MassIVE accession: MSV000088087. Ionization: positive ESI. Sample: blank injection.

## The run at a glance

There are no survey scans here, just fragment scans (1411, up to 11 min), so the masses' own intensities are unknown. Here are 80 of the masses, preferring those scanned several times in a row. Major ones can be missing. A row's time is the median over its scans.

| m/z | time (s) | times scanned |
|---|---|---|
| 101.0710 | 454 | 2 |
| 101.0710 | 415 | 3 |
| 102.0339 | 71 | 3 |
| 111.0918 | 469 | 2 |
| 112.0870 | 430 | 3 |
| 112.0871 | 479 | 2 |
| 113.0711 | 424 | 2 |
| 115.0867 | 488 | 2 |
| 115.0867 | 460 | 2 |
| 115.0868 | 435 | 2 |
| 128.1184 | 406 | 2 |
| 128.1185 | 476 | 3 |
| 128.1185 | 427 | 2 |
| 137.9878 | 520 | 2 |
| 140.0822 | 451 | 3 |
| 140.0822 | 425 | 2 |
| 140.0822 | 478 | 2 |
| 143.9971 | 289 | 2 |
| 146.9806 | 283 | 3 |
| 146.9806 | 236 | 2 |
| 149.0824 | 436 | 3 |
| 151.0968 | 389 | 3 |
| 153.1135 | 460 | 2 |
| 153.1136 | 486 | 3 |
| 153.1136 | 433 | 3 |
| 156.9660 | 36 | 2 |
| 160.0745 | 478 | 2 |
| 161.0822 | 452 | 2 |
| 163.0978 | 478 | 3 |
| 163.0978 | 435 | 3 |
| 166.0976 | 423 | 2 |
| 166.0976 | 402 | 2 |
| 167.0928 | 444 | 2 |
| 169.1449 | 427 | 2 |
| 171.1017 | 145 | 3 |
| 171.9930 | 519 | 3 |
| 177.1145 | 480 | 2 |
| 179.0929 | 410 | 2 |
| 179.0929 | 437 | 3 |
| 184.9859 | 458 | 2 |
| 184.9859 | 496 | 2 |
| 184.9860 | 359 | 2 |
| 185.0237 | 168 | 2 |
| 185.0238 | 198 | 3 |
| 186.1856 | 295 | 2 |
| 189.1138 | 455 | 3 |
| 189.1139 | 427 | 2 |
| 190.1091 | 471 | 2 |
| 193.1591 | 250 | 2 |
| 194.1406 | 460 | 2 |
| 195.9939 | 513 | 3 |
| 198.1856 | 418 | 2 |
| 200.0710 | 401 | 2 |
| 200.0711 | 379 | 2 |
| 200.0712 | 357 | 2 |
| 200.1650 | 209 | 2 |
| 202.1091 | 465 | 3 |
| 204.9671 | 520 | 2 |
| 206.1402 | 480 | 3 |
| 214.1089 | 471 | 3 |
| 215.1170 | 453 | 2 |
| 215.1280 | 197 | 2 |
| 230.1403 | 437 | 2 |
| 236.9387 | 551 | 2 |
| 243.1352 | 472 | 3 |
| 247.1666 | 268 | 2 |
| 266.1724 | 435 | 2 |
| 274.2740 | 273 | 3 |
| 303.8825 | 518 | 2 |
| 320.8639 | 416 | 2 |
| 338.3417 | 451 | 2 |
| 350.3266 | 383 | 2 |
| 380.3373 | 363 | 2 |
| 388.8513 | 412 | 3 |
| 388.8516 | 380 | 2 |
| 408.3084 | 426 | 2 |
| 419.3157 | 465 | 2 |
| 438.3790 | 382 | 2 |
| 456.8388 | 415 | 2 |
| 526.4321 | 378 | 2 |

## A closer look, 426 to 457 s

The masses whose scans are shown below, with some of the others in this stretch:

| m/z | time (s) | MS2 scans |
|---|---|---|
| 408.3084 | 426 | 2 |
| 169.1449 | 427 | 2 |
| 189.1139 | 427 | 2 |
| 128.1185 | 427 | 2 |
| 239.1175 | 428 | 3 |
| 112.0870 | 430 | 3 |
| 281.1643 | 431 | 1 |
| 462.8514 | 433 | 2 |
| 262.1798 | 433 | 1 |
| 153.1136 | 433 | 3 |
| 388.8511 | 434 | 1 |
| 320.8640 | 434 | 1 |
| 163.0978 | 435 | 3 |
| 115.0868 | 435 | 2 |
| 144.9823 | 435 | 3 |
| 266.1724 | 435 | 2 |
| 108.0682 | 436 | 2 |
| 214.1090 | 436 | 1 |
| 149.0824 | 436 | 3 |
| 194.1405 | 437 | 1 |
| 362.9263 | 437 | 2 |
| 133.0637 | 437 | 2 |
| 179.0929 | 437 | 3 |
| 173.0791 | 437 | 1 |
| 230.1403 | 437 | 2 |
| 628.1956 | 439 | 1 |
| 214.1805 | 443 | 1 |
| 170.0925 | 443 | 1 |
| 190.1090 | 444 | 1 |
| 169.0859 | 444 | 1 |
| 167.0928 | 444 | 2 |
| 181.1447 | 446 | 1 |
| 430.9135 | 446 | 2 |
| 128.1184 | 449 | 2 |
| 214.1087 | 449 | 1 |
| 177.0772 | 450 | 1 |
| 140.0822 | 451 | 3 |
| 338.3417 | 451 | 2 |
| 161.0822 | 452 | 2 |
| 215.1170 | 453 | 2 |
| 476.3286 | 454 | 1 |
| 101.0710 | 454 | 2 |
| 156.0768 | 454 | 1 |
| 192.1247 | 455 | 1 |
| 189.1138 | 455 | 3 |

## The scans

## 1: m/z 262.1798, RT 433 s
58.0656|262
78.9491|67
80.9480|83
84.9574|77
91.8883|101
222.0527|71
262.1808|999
Ion formula C16H24NO2+; adduct and structure open. A better scan would help confirm this.

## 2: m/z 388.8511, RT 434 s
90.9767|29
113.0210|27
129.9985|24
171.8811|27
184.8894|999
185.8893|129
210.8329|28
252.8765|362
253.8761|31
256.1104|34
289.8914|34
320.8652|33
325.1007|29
Reads as inorganic or metal-containing ion. Estimated probability 0.80.

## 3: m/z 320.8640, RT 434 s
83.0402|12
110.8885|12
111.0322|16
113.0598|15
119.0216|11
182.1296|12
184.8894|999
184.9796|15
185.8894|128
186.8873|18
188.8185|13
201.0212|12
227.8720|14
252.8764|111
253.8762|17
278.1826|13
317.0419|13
Reads as inorganic or metal-containing ion. Estimated probability 0.80.

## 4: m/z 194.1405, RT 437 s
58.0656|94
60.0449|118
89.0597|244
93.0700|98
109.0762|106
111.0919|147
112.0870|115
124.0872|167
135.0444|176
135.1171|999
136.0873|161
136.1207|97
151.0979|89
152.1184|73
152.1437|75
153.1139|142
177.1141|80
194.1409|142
Ion formula C9H16N5+; adduct and structure open. This ion alone may not settle the call.

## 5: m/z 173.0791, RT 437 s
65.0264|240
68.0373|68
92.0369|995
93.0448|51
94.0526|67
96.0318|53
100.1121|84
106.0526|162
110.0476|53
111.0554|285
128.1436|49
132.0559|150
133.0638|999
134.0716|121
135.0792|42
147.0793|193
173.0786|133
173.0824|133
Small ions: 134.0716 C7H8N3+, 111.0554 C5H7N2O+, 93.0448 C5H5N2+.

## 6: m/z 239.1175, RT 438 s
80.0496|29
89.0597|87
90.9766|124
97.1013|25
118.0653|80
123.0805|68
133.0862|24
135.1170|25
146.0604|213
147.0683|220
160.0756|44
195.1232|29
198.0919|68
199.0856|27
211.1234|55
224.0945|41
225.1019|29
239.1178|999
Ion formula C15H15N2O+; adduct and structure open. A better scan would help confirm this. Estimated probability 0.96.
Annotated peaks: 80.0496: C5H6N+ loss of C10H9NO; 118.0653: C8H8N+ loss of C7H7NO; 123.0805: C8H11O+ loss of C7H4N2; 146.0604: C9H8NO+ loss of C6H7N; 147.0683: C9H9NO+•; 160.0756: C10H10NO+ loss of C5H5N; 198.0919: C13H12NO+ loss of C2H3N; 211.1234: C14H15N2+ loss of CO; 224.0945: C14H12N2O+•; 225.1019: C14H13N2O+ loss of CH2; 239.1178: C15H15N2O+ precursor

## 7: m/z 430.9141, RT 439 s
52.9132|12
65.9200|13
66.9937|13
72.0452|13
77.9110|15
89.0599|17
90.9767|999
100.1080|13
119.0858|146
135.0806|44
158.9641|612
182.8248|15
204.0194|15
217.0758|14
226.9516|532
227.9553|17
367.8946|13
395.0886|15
Reads as salt cluster ion. Estimated probability 0.84.

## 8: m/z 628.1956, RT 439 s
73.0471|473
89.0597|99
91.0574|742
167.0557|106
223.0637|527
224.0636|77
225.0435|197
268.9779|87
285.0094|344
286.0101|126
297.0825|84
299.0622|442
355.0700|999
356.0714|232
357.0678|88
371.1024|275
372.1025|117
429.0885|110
Reads as siloxane background ion. Estimated probability 0.95.

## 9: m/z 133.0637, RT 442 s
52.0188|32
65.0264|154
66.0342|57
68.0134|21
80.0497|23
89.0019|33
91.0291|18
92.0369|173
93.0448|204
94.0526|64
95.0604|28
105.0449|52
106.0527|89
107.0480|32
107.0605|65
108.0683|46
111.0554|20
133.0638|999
Losses from the precursor: HCN to 106.0527. Small ions: 105.0449 C6H5N2+, 93.0448 C5H5N2+, 91.0291 C5H3N2+, 66.0342 C4H4N+.

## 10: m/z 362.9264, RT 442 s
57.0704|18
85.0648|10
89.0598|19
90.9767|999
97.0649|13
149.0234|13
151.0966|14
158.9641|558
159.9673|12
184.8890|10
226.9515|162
Reads as salt cluster ion. Estimated probability 0.94.

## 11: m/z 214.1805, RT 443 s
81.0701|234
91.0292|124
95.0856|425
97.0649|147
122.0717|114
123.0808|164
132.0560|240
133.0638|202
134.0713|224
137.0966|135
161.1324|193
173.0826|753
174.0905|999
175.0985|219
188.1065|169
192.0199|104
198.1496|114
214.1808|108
Likely formula C12H20O2 ([M+NH4]+, ion C12H24NO2+). Some main peaks are unassigned, so the spectrum may be mixed.

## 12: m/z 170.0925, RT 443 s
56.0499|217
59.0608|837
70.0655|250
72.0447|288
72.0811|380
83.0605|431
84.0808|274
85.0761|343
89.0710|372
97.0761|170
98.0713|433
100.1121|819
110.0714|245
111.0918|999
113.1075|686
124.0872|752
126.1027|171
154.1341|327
Likely formula C7H11N3O2 ([M+H]+, ion C7H12N3O2+). Estimated probability 0.79.
Structure candidates, most likely first: 1-Methyl-L-histidine, Cn1cnc(CC(N)C(=O)O)c1 as [M+H]+ (0.06); 3-methylhistidine, C[n+]1c[nH]cc1CC(N)C(=O)O as [M+H]+ (0.06); 2-(1H-imidazol-5-ylmethylamino)propanoic acid, CC(NCc1cnc[nH]1)C(=O)O as [M+H]+ (0.04); none of these (0.84)
Annotated peaks: 56.0499: C3H6N+ loss of C4H6N2O2; 59.0608: C2H7N2+ loss of C5H5NO2; 70.0655: C4H8N+ loss of C3H4N2O2; 72.0447: C3H6NO+ loss of C4H6N2O; 72.0811: C4H10N+ loss of C3H2N2O2; 83.0605: C4H7N2+ loss of C3H5NO2; 84.0808: C5H10N+ loss of C2H2N2O2; 85.0761: C4H9N2+ loss of C3H3NO2; 89.0710: C3H9N2O+ loss of C4H3NO; 97.0761: C5H9N2+ loss of C2H3NO2; 98.0713: C4H8N3+ loss of C3H4O2; 110.0714: C5H8N3+ loss of C2H4O2; 111.0918: C6H11N2+ loss of CHNO2; 124.0872: C6H10N3+ loss of CH2O2; 126.1027: C6H12N3+ loss of CO2

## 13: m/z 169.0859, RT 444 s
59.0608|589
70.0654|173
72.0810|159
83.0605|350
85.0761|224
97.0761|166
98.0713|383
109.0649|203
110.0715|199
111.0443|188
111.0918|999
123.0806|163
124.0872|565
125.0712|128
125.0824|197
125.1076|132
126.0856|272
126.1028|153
Losses from the precursor: CH2O2 to 123.0806, C2H4O2 to 109.0649. Small ions: 125.0712 C6H9N2O+, 124.0872 C6H10N3+, 123.0806 C8H11O+, 111.0918 C6H11N2+, 111.0443 C6H7O2+, 110.0715 C5H8N3+, 109.0649 C7H9O+, 98.0713 C4H8N3+, 97.0761 C5H9N2+, 59.0608 C2H7N2+.

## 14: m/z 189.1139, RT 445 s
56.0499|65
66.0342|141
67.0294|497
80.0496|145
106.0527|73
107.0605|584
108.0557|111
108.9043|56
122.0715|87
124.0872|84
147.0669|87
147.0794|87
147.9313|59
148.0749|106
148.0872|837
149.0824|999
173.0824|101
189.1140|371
Ion formula probably C10H13N4+. Estimated probability 0.69.
Annotated peaks: 56.0499: C3H6N+ loss of C7H7N3; 66.0342: C4H4N+ loss of C6H9N3; 67.0294: C3H3N2+ loss of C7H10N2; 80.0496: C5H6N+ loss of C5H7N3; 107.0605: C6H7N2+ loss of C4H6N2; 108.0557: C5H6N3+ loss of C5H7N; 122.0715: C6H8N3+ loss of C4H5N; 124.0872: C6H10N3+ loss of C4H3N; 147.0669: C7H7N4+ loss of C3H6; 148.0749: C7H8N4+•; 148.0872: C8H10N3+ loss of C2H3N; 149.0824: C7H9N4+ loss of C3H4; 173.0824: C9H9N4+ loss of CH4; 189.1140: C10H13N4+ precursor

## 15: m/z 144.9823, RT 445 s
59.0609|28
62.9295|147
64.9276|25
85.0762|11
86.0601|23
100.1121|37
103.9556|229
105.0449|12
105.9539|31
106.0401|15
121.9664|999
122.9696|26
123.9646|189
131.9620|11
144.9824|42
Reads as inorganic or metal-containing ion. Estimated probability 0.80.

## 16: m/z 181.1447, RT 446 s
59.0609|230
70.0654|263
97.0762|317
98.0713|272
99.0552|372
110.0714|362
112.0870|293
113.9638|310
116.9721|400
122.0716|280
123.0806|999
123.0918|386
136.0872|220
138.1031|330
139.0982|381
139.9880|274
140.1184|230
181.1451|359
Ion formula C9H17N4+; adduct and structure open. A better scan would help confirm this. Estimated probability 0.96.
Annotated peaks: 59.0609: C2H7N2+ loss of C7H10N2; 70.0654: C4H8N+ loss of C5H9N3; 97.0762: C5H9N2+ loss of C4H8N2; 98.0713: C4H8N3+ loss of C5H9N; 110.0714: C5H8N3+ loss of C4H9N; 112.0870: C5H10N3+ loss of C4H7N; 122.0716: C6H8N3+ loss of C3H9N; 123.0918: C7H11N2+ loss of C2H6N2; 136.0872: C7H10N3+ loss of C2H7N; 138.1031: C7H12N3+ loss of C2H5N; 139.0982: C6H11N4+ loss of C3H6; 140.1184: C7H14N3+ loss of C2H3N; 181.1451: C9H17N4+ precursor

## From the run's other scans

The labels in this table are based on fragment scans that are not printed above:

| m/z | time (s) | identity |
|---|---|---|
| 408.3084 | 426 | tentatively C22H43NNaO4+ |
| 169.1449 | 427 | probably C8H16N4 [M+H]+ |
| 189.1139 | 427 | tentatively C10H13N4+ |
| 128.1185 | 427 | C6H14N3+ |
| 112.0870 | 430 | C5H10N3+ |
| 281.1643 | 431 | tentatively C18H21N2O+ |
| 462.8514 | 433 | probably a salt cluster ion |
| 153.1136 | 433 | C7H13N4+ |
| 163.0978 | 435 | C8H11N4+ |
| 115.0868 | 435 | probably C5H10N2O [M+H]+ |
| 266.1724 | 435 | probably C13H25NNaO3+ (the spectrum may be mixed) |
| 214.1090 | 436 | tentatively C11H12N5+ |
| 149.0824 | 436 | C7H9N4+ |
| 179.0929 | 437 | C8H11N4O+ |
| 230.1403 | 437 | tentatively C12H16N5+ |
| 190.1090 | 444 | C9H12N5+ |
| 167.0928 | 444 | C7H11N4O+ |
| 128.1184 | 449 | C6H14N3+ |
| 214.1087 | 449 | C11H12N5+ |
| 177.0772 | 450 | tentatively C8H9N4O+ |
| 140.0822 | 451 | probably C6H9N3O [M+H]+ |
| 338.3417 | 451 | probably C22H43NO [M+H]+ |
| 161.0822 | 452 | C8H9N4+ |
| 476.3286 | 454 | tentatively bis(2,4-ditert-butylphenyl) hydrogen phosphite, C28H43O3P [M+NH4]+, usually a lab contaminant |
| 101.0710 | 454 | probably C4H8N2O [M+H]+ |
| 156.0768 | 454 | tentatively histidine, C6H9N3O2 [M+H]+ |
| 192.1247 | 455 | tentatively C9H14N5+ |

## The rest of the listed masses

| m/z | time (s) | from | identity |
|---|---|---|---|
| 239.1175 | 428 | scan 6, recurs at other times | probably C15H15N2O+ (perhaps background, or a peak's tail) |
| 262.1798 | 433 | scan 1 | probably C16H24NO2+ |
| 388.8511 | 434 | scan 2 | probably an inorganic or metal-containing ion |
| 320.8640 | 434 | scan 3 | probably an inorganic or metal-containing ion |
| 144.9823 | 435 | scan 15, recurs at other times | probably an inorganic or metal-containing ion (perhaps background, or a peak's tail) |
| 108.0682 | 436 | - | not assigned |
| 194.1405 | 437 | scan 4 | probably C9H16N5+ |
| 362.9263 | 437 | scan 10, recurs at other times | probably a salt cluster ion (perhaps background, or a peak's tail) |
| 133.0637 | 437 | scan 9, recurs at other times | not assigned (perhaps background, or a peak's tail) |
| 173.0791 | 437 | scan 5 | not assigned |
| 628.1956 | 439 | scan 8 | probably a siloxane background ion |
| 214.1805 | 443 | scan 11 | probably C12H20O2 [M+NH4]+ (the spectrum may be mixed) |
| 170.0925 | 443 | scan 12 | probably C7H11N3O2 [M+H]+ |
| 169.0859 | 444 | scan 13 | not assigned |
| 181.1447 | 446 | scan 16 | probably C9H17N4+ |
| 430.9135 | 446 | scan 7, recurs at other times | probably a salt cluster ion (perhaps background, or a peak's tail) |
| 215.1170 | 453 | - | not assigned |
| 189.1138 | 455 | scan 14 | tentatively C10H13N4+ |